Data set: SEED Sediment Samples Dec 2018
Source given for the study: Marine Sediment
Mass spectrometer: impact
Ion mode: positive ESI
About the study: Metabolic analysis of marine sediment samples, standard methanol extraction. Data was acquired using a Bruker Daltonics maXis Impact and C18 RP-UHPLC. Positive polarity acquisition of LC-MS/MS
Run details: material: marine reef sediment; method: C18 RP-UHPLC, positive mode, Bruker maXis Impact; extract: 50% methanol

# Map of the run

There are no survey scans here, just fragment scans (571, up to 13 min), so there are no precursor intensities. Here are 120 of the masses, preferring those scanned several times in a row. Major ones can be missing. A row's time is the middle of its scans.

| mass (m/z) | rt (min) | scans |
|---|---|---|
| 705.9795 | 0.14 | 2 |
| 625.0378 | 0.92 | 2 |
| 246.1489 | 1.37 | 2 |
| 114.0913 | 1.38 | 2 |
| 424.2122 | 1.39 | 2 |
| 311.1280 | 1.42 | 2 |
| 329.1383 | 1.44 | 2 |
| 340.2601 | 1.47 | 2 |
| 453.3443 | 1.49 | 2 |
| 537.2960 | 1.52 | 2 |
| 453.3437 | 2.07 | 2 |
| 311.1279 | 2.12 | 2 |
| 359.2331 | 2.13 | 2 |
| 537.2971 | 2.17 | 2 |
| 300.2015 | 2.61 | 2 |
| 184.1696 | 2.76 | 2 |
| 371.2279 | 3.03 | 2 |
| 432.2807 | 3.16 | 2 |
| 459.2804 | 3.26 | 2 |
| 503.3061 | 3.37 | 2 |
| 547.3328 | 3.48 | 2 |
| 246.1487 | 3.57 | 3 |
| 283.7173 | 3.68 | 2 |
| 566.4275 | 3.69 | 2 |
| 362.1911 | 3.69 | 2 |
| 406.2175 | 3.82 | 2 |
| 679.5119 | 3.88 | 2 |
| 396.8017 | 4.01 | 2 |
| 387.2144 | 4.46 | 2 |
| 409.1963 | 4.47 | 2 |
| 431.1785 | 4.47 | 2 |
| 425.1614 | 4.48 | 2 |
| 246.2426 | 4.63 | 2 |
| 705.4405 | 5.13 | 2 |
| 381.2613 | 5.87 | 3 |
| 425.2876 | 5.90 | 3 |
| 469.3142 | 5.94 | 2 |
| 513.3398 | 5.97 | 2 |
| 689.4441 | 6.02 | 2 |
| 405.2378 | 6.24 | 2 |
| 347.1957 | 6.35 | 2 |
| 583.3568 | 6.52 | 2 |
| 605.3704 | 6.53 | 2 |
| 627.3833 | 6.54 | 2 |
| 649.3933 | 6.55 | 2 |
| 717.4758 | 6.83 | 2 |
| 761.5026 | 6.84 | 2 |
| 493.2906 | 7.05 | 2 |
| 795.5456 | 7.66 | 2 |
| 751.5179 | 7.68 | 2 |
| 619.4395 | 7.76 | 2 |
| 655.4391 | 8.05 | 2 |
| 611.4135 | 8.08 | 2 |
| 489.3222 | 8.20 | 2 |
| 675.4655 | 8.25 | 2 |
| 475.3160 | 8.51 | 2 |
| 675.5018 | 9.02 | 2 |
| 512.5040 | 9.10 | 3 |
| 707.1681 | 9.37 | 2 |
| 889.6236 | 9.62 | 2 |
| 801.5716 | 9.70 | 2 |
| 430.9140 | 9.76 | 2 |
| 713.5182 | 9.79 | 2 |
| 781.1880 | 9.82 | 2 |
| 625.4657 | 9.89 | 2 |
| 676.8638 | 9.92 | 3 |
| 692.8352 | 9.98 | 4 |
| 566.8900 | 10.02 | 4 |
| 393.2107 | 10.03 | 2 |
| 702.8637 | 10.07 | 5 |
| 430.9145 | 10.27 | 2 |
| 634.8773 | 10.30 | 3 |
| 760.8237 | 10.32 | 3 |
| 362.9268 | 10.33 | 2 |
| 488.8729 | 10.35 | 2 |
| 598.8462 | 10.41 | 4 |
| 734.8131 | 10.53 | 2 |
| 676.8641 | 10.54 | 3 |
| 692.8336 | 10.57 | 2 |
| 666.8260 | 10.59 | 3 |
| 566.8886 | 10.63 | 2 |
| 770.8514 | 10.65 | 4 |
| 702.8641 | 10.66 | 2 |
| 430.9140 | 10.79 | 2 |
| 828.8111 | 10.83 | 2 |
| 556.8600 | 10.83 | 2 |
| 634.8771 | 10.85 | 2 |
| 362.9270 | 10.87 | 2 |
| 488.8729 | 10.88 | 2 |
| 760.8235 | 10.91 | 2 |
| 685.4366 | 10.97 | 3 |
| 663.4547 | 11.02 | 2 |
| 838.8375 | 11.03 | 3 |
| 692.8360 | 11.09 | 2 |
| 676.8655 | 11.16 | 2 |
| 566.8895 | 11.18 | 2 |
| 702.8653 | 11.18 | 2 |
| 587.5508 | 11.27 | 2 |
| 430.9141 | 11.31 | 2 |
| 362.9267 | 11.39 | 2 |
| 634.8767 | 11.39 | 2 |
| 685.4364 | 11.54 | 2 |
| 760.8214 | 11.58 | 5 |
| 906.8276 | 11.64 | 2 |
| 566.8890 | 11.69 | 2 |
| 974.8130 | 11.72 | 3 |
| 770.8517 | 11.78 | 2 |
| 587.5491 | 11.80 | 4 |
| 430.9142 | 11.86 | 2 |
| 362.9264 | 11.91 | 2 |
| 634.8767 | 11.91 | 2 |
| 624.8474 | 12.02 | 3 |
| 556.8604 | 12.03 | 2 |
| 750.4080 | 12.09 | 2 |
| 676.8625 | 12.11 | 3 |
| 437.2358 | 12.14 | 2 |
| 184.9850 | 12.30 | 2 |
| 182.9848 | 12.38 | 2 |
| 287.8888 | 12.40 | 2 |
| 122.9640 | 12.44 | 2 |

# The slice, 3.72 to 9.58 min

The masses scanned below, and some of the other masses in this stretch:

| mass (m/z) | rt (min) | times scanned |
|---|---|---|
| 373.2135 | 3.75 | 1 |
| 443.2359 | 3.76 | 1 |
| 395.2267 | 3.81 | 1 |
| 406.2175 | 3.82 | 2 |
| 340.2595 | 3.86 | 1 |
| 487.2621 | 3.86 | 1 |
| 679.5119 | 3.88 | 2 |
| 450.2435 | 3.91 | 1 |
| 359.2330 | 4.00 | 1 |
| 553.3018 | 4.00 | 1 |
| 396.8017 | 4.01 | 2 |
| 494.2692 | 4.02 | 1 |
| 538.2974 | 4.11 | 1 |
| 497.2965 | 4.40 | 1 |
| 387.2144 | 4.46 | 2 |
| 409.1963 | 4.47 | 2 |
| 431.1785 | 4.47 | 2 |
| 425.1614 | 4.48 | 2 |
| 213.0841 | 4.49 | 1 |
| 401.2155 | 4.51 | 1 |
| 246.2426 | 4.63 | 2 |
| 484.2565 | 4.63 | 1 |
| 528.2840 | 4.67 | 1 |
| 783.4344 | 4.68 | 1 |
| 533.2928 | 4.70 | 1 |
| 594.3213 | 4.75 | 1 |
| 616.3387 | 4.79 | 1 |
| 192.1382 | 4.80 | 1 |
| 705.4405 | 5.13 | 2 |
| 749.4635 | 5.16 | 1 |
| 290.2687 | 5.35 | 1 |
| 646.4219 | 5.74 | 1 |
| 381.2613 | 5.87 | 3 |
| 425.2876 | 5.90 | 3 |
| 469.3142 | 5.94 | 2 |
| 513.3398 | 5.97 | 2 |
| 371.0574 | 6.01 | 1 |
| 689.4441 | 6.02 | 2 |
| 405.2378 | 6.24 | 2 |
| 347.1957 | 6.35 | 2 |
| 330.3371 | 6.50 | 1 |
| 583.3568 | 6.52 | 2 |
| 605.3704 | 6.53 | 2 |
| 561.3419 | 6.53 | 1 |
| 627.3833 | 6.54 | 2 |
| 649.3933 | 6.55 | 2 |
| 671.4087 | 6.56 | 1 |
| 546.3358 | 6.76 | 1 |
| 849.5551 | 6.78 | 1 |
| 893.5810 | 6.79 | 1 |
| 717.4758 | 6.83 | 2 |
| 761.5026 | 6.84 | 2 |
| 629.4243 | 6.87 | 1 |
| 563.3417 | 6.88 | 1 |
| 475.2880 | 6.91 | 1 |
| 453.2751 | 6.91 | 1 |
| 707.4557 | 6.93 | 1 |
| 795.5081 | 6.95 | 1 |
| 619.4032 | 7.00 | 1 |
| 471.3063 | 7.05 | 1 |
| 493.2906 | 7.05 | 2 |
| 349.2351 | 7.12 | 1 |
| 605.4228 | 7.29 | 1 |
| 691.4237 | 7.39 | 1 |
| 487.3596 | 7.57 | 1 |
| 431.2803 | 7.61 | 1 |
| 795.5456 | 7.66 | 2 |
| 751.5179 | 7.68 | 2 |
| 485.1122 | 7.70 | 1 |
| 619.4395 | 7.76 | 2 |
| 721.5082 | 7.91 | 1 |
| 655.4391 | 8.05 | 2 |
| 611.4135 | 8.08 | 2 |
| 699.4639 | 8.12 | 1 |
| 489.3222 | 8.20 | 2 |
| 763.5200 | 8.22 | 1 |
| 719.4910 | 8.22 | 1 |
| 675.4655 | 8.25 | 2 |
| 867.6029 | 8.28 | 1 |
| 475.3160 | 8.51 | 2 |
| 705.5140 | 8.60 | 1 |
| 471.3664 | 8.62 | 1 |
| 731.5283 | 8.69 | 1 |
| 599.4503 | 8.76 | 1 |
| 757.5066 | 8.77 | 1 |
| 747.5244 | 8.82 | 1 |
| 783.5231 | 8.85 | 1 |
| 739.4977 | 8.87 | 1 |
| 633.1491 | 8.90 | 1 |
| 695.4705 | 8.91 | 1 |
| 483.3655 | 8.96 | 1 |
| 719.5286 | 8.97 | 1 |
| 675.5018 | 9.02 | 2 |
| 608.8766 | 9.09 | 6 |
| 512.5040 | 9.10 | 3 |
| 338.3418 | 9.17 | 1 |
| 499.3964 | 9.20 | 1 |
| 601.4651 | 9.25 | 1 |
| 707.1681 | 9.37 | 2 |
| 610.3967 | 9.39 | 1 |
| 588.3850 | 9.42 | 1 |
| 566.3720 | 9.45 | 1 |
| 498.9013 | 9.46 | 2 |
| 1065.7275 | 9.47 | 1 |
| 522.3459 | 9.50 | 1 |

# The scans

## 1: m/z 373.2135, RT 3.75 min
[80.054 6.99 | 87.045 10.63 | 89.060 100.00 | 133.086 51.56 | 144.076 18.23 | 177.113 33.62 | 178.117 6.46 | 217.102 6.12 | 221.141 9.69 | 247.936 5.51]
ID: Probably not a sample metabolite as such: magnesium adduct ion, MgC17H35NO4S+. (p = 0.54)

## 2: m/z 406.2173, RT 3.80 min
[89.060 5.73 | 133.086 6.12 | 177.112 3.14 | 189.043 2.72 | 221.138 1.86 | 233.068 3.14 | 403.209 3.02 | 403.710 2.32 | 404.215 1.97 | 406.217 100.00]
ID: Unassigned.

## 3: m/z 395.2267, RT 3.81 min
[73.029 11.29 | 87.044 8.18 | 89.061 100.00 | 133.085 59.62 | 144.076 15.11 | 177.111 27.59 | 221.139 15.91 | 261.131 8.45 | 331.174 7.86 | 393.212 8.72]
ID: Probably not a sample metabolite as such: magnesium adduct ion, MgC18H33N3O5+. (p = 0.52)

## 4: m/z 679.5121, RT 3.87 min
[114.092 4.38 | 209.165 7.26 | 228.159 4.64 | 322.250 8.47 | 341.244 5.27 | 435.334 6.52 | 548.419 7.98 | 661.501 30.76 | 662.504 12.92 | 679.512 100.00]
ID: Tentatively O=C1CCCCCNC(=O)CCCCCNC(=O)CCCCCNC(=O)CCCCCNC(=O)CCCCCNC(=O)CCCCCN1 (C36H66N6O6, [M+H]+). (p = 0.59).
Ranked candidates for C36H66N6O6 [M+H]+:
  O=C1CCCCCNC(=O)CCCCCNC(=O)CCCCCNC(=O)CCCCCNC(=O)CCCCCNC(=O)CCCCCN1: 0.59
  none of these: 0.41
Peak assignments:
  m/z 679.512 C36H67N6O6+ precursor
  m/z 661.501 C36H65N6O5+
  m/z 341.244 C19H29N6+
  m/z 322.250 C20H34O3+•
  m/z 228.159 C12H22NO3+
  m/z 209.165 C12H21N2O+
  m/z 114.092 C6H12NO+

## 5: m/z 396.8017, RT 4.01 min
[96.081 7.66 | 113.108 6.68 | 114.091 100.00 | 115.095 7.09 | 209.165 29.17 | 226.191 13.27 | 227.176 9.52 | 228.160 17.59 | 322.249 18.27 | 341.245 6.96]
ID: No confident match or formula.

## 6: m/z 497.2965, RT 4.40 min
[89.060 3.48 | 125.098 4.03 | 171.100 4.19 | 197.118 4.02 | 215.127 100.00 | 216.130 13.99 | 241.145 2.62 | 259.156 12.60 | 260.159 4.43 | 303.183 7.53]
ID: Best ion formula, uncertain: C23H45O11+. This ion alone may not settle the call. (p = 0.68).
Peak assignments:
  m/z 215.127 C11H19O4+
  m/z 197.118 C11H17O3+
  m/z 171.100 C9H15O3+

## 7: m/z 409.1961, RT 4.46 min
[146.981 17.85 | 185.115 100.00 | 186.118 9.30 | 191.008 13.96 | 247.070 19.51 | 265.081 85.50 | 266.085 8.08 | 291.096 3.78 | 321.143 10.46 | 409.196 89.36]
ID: Tentatively bis[2-(2-butoxyethoxy)ethyl] hydrogen phosphate, CCCCOCCOCCOP(=O)(O)OCCOCCOCCCC (C16H35O8P, [M+Na]+). (p = 0.69). Likely class: Organic phosphoric acids and derivatives.
Ranked candidates for C16H35O8P [M+Na]+:
  bis[2-(2-butoxyethoxy)ethyl] hydrogen phosphate, CCCCOCCOCCOP(=O)(O)OCCOCCOCCCC: 0.69
  none of these: 0.31
Peak assignments:
  m/z 409.196 C16H35NaO8P+ precursor
  m/z 321.143 C12H27NaO6P+
  m/z 265.081 C8H19NaO6P+
  m/z 247.070 C8H17NaO5P+
  m/z 191.008 C4H9NaO5P+
  m/z 185.115 C8H18NaO3+
  m/z 146.981 C2H5NaO4P+

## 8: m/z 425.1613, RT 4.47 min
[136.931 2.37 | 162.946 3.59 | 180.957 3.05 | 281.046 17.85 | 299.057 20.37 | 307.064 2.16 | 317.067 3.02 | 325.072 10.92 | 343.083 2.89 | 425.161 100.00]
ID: Reads as metal adduct ion. (p = 0.51)

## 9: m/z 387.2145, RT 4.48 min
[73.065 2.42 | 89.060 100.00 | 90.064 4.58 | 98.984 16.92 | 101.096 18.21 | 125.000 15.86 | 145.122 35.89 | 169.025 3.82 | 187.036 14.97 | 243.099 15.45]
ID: Elutes with scan 7, and together they fit one molecule, C16H35O8P, as [M+Na]+ there and [M+H]+ here. Likely bis[2-(2-butoxyethoxy)ethyl] hydrogen phosphate, CCCCOCCOCCOP(=O)(O)OCCOCCOCCCC (C16H35O8P, [M+H]+). (p = 0.70). Likely class: Organic phosphoric acids and derivatives.
Ranked candidates for C16H35O8P [M+H]+:
  bis[2-(2-butoxyethoxy)ethyl] hydrogen phosphate, CCCCOCCOCCOP(=O)(O)OCCOCCOCCCC: 0.70
  none of these: 0.30
Peak assignments:
  m/z 243.099 C8H20O6P+ (piece *OP(=O)(O)OCCOCCOCCCC)
  m/z 187.036 C4H12O6P+
  m/z 145.122 C8H17O2+ (piece *CCOCCOCCCC)
  m/z 125.000 C2H6O4P+
  m/z 101.096 C6H13O+ (piece *CCOCCCC)
  m/z 98.984 H4O4P+
  m/z 89.060 C4H9O2+

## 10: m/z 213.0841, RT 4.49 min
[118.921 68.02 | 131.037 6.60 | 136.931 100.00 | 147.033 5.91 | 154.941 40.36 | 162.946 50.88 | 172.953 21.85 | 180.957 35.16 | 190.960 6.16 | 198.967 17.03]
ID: Reads as inorganic or metal-containing ion. (p = 0.80)

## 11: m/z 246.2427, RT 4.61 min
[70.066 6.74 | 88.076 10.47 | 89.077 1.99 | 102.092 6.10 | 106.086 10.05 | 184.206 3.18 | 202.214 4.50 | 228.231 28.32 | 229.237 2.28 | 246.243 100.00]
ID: Composition C14H32NO2+; not identified further. A better scan would help confirm this.

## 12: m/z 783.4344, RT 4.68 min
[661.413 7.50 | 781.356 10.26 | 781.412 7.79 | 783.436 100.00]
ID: Composition C35H68NaO17+; not identified further. This ion alone may not settle the call.

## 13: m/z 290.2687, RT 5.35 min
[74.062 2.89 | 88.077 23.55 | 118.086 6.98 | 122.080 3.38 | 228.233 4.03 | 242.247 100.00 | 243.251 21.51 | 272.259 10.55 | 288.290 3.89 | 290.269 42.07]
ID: C16H36NO3+; most likely C16H35NO3 as [M+H]+. No structure assigned. (p = 0.81). Likely class: Organonitrogen compounds.
Ranked candidates for C16H35NO3 [M+H]+:
  N,N-bis(2-hydroxyethyl)dodecan-1-amine oxide, CCCCCCCCCCCC[N+]([O-])(CCO)CCO: 0.46
  none of these: 0.54
Peak assignments:
  m/z 290.269 C16H36NO3+ precursor
  m/z 272.259 C16H34NO2+
  m/z 242.247 C15H32NO+
  m/z 118.086 C5H12NO2+

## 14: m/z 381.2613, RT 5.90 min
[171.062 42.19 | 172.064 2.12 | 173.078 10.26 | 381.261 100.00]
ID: Best ion formula, uncertain: C20H38NaO5+. (p = 0.67).
Peak assignments:
  m/z 381.261 C20H38NaO5+ precursor
  m/z 173.078 C6H14NaO4+
  m/z 171.062 C6H12NaO4+

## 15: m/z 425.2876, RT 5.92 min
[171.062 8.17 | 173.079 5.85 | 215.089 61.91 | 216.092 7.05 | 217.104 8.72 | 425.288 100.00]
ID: C22H42NaO6+; most likely C22H42O6 as [M+Na]+. No structure assigned. (p = 0.76).
Peak assignments:
  m/z 425.288 C22H42NaO6+ precursor
  m/z 217.104 C8H18NaO5+
  m/z 215.089 C8H16NaO5+
  m/z 173.079 C6H14NaO4+
  m/z 171.062 C6H12NaO4+

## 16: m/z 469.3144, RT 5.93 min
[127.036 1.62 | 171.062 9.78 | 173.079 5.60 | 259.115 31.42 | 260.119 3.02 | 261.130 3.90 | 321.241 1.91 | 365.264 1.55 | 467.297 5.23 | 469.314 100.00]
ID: Ranked ion formulas (unconfirmed): C24H46NaO7+ 0.09.

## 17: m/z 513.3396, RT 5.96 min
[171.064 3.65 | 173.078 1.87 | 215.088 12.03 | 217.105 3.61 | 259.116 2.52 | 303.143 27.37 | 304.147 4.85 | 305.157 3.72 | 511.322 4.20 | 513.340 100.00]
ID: C26H50NaO8+; most likely C26H50O8 as [M+Na]+. No structure assigned. (p = 0.76).
Peak assignments:
  m/z 513.340 C26H50NaO8+ precursor
  m/z 305.157 C12H26NaO7+
  m/z 303.143 C14H23O7+
  m/z 217.105 C8H18NaO5+
  m/z 215.088 C8H16NaO5+
  m/z 173.078 C6H14NaO4+

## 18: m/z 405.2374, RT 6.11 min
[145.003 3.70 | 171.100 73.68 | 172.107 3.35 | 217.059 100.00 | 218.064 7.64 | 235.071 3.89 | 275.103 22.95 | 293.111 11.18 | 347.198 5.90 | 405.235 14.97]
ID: C18H39NaO6P+; most likely C18H39O6P as [M+Na]+. No structure assigned. (p = 0.78).
Peak assignments:
  m/z 405.235 C18H39NaO6P+ precursor
  m/z 217.059 C7H15NaO4P+
  m/z 171.100 C7H16NaO3+

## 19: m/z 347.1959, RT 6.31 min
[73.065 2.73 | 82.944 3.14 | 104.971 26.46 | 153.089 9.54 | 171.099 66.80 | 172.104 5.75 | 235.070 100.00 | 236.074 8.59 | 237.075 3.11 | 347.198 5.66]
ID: Best ion formula, uncertain: C15H33NaO5P+. (p = 0.82).
Peak assignments:
  m/z 347.198 C15H33NaO5P+ precursor
  m/z 235.070 C7H17NaO5P+
  m/z 153.089 C7H14NaO2+
  m/z 104.971 H3NaO3P+

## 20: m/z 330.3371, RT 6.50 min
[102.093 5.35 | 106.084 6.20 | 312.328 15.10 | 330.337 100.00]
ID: Composition C20H44NO2+; not identified further.

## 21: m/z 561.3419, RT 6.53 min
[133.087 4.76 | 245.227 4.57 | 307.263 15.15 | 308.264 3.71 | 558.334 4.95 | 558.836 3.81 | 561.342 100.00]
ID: Best ion formula, uncertain: C32H49O8+. A better scan would help confirm this. (p = 0.69).
Peak assignments:
  m/z 561.342 C32H49O8+ precursor
  m/z 307.263 C20H35O2+

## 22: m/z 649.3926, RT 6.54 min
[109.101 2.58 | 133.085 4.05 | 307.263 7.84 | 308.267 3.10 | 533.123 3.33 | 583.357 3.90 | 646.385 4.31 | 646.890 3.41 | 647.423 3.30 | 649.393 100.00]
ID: Best ion formula, uncertain: C34H58NaO10+. A better scan would help confirm this.

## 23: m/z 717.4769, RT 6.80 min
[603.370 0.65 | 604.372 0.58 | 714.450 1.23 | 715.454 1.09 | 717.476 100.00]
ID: Best ion formula, uncertain: C44H66N2O4P+. A better scan would help confirm this.

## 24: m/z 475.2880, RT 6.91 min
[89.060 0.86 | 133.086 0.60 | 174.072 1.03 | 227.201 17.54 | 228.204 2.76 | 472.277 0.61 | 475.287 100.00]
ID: Ranked ion formulas (unconfirmed): C28H43O4S+ 0.16.

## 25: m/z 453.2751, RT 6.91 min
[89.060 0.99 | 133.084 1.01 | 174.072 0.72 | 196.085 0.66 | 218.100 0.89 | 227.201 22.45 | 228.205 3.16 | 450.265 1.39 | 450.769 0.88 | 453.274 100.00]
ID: Best ion formula, uncertain: C27H37N2O4+. A better scan would help confirm this.

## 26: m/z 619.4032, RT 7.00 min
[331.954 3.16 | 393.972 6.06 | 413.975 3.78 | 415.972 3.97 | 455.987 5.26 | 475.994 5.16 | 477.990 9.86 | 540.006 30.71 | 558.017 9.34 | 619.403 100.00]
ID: Best ion formula, uncertain: C30H60NaO11+.

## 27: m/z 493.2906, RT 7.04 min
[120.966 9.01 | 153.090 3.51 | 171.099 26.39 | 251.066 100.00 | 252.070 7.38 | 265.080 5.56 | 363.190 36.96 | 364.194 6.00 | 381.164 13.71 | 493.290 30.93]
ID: C22H47NaO8P+; most likely C22H47O8P as [M+Na]+. No structure assigned. (p = 0.82).
Peak assignments:
  m/z 493.290 C22H47NaO8P+ precursor
  m/z 381.164 C14H31NaO8P+
  m/z 363.190 C15H33NaO6P+
  m/z 265.080 C8H19NaO6P+
  m/z 251.066 C7H17NaO6P+
  m/z 171.099 C7H16NaO3+

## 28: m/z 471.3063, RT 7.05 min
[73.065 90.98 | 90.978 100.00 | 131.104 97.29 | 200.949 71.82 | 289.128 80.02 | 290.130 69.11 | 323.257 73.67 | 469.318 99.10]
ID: Best ion formula, uncertain: C22H48O8P+. This ion alone may not settle the call.

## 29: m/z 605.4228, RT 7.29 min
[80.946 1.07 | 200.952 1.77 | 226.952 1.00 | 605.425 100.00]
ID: Best ion formula, uncertain: C30H62NaO10+. This ion alone may not settle the call.

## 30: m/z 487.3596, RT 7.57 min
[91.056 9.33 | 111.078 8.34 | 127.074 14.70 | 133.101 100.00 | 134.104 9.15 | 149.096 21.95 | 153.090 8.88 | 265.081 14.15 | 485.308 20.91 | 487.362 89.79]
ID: No confident match or formula.

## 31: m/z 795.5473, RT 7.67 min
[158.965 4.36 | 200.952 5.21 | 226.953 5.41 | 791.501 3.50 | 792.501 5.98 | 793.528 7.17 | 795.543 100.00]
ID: Best ion formula, uncertain: C39H80NaO14+. This ion alone may not settle the call.

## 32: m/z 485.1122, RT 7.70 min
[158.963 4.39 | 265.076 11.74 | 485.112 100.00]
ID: Composition C23H21F3N2NaO3S+; not identified further. This ion alone may not settle the call. (p = 0.90)

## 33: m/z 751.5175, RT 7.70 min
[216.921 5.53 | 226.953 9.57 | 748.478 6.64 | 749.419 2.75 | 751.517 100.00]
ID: Composition C37H76NaO13+; not identified further. This ion alone may not settle the call.

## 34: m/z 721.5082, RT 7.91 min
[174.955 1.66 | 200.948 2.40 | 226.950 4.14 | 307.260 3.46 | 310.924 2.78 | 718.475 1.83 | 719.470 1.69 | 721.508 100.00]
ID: Best ion formula, uncertain: C38H73O12+. A better scan would help confirm this.

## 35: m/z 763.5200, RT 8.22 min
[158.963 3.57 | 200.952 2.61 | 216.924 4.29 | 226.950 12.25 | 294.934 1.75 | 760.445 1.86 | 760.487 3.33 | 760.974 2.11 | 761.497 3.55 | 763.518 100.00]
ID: Best ion formula, uncertain: C38H76NaO13+. A better scan would help confirm this.

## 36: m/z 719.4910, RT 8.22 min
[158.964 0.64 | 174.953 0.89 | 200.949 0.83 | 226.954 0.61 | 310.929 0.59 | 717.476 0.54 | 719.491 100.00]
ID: Best ion formula, uncertain: C36H72NaO12+. This ion alone may not settle the call.

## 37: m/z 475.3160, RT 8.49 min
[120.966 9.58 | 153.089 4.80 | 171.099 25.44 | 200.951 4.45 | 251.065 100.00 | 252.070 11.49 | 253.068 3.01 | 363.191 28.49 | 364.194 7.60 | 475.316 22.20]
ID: C23H49NaO6P+; most likely C23H49O6P as [M+Na]+. No structure assigned. (p = 0.79). Likely class: Organic phosphoric acids and derivatives.
Peak assignments:
  m/z 475.316 C23H49NaO6P+ precursor
  m/z 363.191 C15H33NaO6P+
  m/z 251.065 C7H17NaO6P+
  m/z 171.099 C7H16NaO3+
  m/z 153.089 C7H14NaO2+

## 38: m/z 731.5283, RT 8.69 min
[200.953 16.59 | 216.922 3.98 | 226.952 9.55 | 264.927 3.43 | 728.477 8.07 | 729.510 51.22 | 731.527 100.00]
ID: Best ion formula, uncertain: C38H76NaO11+. A better scan would help confirm this.

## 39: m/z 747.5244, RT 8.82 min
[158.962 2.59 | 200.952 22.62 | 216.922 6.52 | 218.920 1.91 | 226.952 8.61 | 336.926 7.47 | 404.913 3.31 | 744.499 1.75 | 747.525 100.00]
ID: Best ion formula, uncertain: C38H76NaO12+. A better scan would help confirm this.

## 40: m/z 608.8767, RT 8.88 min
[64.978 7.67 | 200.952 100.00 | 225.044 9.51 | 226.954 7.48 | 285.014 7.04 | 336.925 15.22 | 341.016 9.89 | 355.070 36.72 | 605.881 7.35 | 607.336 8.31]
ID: Reads as inorganic or metal-containing ion. (p = 0.80)

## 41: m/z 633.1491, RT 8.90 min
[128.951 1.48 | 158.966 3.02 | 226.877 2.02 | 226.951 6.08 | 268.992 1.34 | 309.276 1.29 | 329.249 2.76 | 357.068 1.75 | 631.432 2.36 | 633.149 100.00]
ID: Best ion formula, uncertain: C33H31Cl2N4O3S+. A better scan would help confirm this. (p = 0.70).
Ranked candidates for C33H30Cl2N4O3S [M+H]+:
  Cc1cc(C)c(C2C(C#N)=C(N)N(c3ccc(Cl)c([N+](=O)[O-])c3)C3=C2C(=O)CC(C)(C)C3)cc1CSc1ccc(Cl)cc1: 0.08
  Cc1cc(CSc2ccc(Cl)cc2)c(C)c(C2C(C#N)=C(N)N(c3cc([N+](=O)[O-])ccc3Cl)C3=C2C(=O)CC(C)(C)C3)c1: 0.04
  Cc1cc(C)c(C2C(C#N)=C(N)N(c3cc([N+](=O)[O-])ccc3Cl)C3=C2C(=O)CC(C)(C)C3)cc1CSc1ccc(Cl)cc1: 0.04
  Cc1cc(C)c(C2C(C#N)=C(N)N(c3ccc(Cl)cc3[N+](=O)[O-])C3=C2C(=O)CC(C)(C)C3)cc1CSc1ccc(Cl)cc1: 0.03
  Cc1cc(CSc2ccc(Cl)cc2)c(C)c(C2C(C#N)=C(N)N(c3ccc(Cl)c([N+](=O)[O-])c3)C3=C2C(=O)CC(C)(C)C3)c1: 0.03
  none of these: 0.78

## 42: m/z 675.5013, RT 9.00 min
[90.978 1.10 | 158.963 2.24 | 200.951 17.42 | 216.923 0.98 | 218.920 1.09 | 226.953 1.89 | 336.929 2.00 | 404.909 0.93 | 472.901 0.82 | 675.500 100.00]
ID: Reads as inorganic or metal-containing ion. (p = 0.80)

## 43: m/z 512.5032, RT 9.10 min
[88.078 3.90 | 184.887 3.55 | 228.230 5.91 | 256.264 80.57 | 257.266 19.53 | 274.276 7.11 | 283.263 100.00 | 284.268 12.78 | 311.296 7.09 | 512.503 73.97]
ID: Composition C32H66NO3+; not identified further. A better scan would help confirm this. (p = 0.96).
Peak assignments:
  m/z 512.503 C32H66NO3+ precursor
  m/z 283.263 C18H35O2+
  m/z 256.264 C16H34NO+

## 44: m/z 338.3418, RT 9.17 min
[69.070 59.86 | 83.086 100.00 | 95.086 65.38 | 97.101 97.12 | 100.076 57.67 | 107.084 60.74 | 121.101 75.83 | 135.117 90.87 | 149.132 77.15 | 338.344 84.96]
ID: Unknown.

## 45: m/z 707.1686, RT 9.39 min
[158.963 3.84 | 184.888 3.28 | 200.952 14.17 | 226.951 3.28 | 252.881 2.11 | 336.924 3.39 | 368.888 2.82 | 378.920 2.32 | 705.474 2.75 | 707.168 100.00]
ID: Reads as siloxane background ion. A better scan would help confirm this. (p = 0.93)

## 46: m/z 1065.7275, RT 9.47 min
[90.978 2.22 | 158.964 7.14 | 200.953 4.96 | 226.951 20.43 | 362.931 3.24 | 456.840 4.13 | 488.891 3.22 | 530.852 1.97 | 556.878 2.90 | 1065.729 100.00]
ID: Best ion formula, uncertain: C56H105O18+. This ion alone may not settle the call.

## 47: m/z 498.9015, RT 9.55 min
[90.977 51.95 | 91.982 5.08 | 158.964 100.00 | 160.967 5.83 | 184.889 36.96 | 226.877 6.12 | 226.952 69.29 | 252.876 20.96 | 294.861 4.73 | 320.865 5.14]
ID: Reads as salt cluster ion. (p = 0.96)

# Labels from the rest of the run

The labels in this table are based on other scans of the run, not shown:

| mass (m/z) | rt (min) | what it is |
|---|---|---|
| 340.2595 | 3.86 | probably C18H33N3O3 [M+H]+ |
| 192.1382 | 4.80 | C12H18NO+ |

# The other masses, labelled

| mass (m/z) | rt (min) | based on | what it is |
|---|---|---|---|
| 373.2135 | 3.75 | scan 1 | probably a magnesium adduct ion |
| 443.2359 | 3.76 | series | likely a PEG-type polymer or detergent, in a series 44.026 Da apart in neutral mass |
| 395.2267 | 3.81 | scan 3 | probably a magnesium adduct ion |
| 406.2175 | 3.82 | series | likely a PEG-type polymer or detergent, in a series 44.026 Da apart in neutral mass |
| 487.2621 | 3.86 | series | likely a PEG-type polymer or detergent, in a series 44.026 Da apart in neutral mass |
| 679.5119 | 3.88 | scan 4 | tentatively O=C1CCCCCNC(=O)CCCCCNC(=O)CCCCCNC(=O)CCCCCNC(=O)CCCCCNC(=O)CCCCCN1, C36H66N6O6 [M+H]+, usually a lab contaminant |
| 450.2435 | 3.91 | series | likely a PEG-type polymer or detergent, in a series 44.026 Da apart in neutral mass |
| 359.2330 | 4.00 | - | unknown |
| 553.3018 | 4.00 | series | likely a PEG-type polymer or detergent, in a series 44.026 Da apart in neutral mass |
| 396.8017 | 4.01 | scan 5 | unknown |
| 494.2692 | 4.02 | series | likely a PEG-type polymer or detergent, in a series 44.026 Da apart in neutral mass |
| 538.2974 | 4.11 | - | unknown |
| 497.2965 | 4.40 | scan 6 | tentatively C23H45O11+ |
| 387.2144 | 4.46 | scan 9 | likely bis[2-(2-butoxyethoxy)ethyl] hydrogen phosphate, C16H35O8P [M+H]+, usually a lab contaminant |
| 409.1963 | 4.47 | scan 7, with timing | probably [M+Na]+ of the molecule that gives 387.2144 (C16H35O8P), usually a lab contaminant |
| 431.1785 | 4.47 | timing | probably [M+2Na-H]+ of the molecule that gives 387.2144 (C16H35O8P), usually a lab contaminant |
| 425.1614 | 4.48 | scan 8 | probably a metal adduct ion |
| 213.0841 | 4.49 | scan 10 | probably an inorganic or metal-containing ion |
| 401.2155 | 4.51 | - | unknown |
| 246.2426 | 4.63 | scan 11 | probably C14H32NO2+ |
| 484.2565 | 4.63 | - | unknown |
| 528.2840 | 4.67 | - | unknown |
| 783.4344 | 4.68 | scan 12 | probably C35H68NaO17+ |
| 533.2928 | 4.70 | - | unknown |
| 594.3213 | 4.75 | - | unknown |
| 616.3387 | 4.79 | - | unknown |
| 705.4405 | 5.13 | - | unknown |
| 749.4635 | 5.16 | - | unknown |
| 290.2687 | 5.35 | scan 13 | probably C16H35NO3 [M+H]+ |
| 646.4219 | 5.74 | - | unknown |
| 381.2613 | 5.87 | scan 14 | tentatively C20H38NaO5+ |
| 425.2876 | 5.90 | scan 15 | probably C22H42O6 [M+Na]+ |
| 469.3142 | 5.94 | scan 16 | unknown |
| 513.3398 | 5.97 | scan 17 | probably C26H50O8 [M+Na]+ |
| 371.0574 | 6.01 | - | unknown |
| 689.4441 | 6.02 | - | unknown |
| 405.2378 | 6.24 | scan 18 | probably C18H39O6P [M+Na]+ |
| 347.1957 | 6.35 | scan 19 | tentatively C15H33NaO5P+ |
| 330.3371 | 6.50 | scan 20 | probably C20H44NO2+ |
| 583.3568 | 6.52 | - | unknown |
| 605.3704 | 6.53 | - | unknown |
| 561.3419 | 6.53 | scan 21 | tentatively C32H49O8+ |
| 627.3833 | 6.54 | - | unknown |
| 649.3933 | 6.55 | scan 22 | tentatively C34H58NaO10+ |
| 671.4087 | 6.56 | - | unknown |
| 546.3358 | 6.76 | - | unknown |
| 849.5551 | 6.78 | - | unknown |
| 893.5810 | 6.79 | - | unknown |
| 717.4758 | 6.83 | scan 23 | tentatively C44H66N2O4P+ |
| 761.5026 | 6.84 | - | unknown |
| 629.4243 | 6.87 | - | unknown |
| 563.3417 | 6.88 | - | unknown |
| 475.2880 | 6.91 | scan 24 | unknown |
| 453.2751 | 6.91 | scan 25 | tentatively C27H37N2O4+ |
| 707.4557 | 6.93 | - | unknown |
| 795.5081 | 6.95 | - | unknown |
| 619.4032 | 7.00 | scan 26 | tentatively C30H60NaO11+ |
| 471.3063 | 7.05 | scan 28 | tentatively C22H48O8P+ |
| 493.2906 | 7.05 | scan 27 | probably C22H47O8P [M+Na]+ |
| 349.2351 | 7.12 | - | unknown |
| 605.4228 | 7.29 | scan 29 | tentatively C30H62NaO10+ |
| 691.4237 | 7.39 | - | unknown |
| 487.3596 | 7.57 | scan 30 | unknown |
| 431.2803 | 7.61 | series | likely a PEG-type polymer or detergent, in a series 44.026 Da apart in neutral mass |
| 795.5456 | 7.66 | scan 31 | tentatively C39H80NaO14+ |
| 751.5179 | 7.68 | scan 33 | probably C37H76NaO13+ |
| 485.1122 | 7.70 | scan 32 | probably C23H21F3N2NaO3S+ |
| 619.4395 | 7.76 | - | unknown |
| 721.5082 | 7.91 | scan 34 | tentatively C38H73O12+ |
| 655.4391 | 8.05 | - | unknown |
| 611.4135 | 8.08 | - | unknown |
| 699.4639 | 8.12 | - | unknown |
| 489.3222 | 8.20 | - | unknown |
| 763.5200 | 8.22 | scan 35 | tentatively C38H76NaO13+ |
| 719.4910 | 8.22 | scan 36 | tentatively C36H72NaO12+ |
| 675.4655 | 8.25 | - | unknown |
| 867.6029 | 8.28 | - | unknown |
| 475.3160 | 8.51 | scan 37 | probably C23H49O6P [M+Na]+ |
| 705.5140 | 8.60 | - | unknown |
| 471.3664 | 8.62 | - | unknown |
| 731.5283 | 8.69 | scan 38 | tentatively C38H76NaO11+ |
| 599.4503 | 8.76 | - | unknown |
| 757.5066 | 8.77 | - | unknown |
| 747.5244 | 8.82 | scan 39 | tentatively C38H76NaO12+ |
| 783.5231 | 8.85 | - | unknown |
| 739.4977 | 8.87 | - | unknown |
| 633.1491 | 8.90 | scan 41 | tentatively C33H31Cl2N4O3S+ |
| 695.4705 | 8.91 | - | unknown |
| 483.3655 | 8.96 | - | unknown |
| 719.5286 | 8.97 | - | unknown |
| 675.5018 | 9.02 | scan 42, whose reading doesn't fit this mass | unknown |
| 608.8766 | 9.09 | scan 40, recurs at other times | probably an inorganic or metal-containing ion (perhaps background, or a peak's tail) |
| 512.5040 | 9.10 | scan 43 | probably C32H66NO3+ |
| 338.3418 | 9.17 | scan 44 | unknown |
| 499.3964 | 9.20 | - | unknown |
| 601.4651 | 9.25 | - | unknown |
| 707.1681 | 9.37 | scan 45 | probably a siloxane background ion |
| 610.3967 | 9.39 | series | likely a PEG-type polymer or detergent, in a series 44.026 Da apart in neutral mass |
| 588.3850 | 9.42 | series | likely a PEG-type polymer or detergent, in a series 44.026 Da apart in neutral mass |
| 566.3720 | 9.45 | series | likely a PEG-type polymer or detergent, in a series 44.026 Da apart in neutral mass |
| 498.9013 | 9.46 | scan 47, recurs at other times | probably a salt cluster ion (perhaps background, or a peak's tail) |
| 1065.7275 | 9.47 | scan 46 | tentatively C56H105O18+, in a PEG-type series, so probably a contaminant |
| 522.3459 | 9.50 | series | likely a PEG-type polymer or detergent, in a series 44.026 Da apart in neutral mass |

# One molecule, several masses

- At 4.46 min, 3 masses probably come from one molecule, likely bis[2-(2-butoxyethoxy)ethyl] hydrogen phosphate (C16H35O8P), usually a lab contaminant: 387.2144 [M+H]+, 409.1963 [M+Na]+ and 431.1785 [M+2Na-H]+.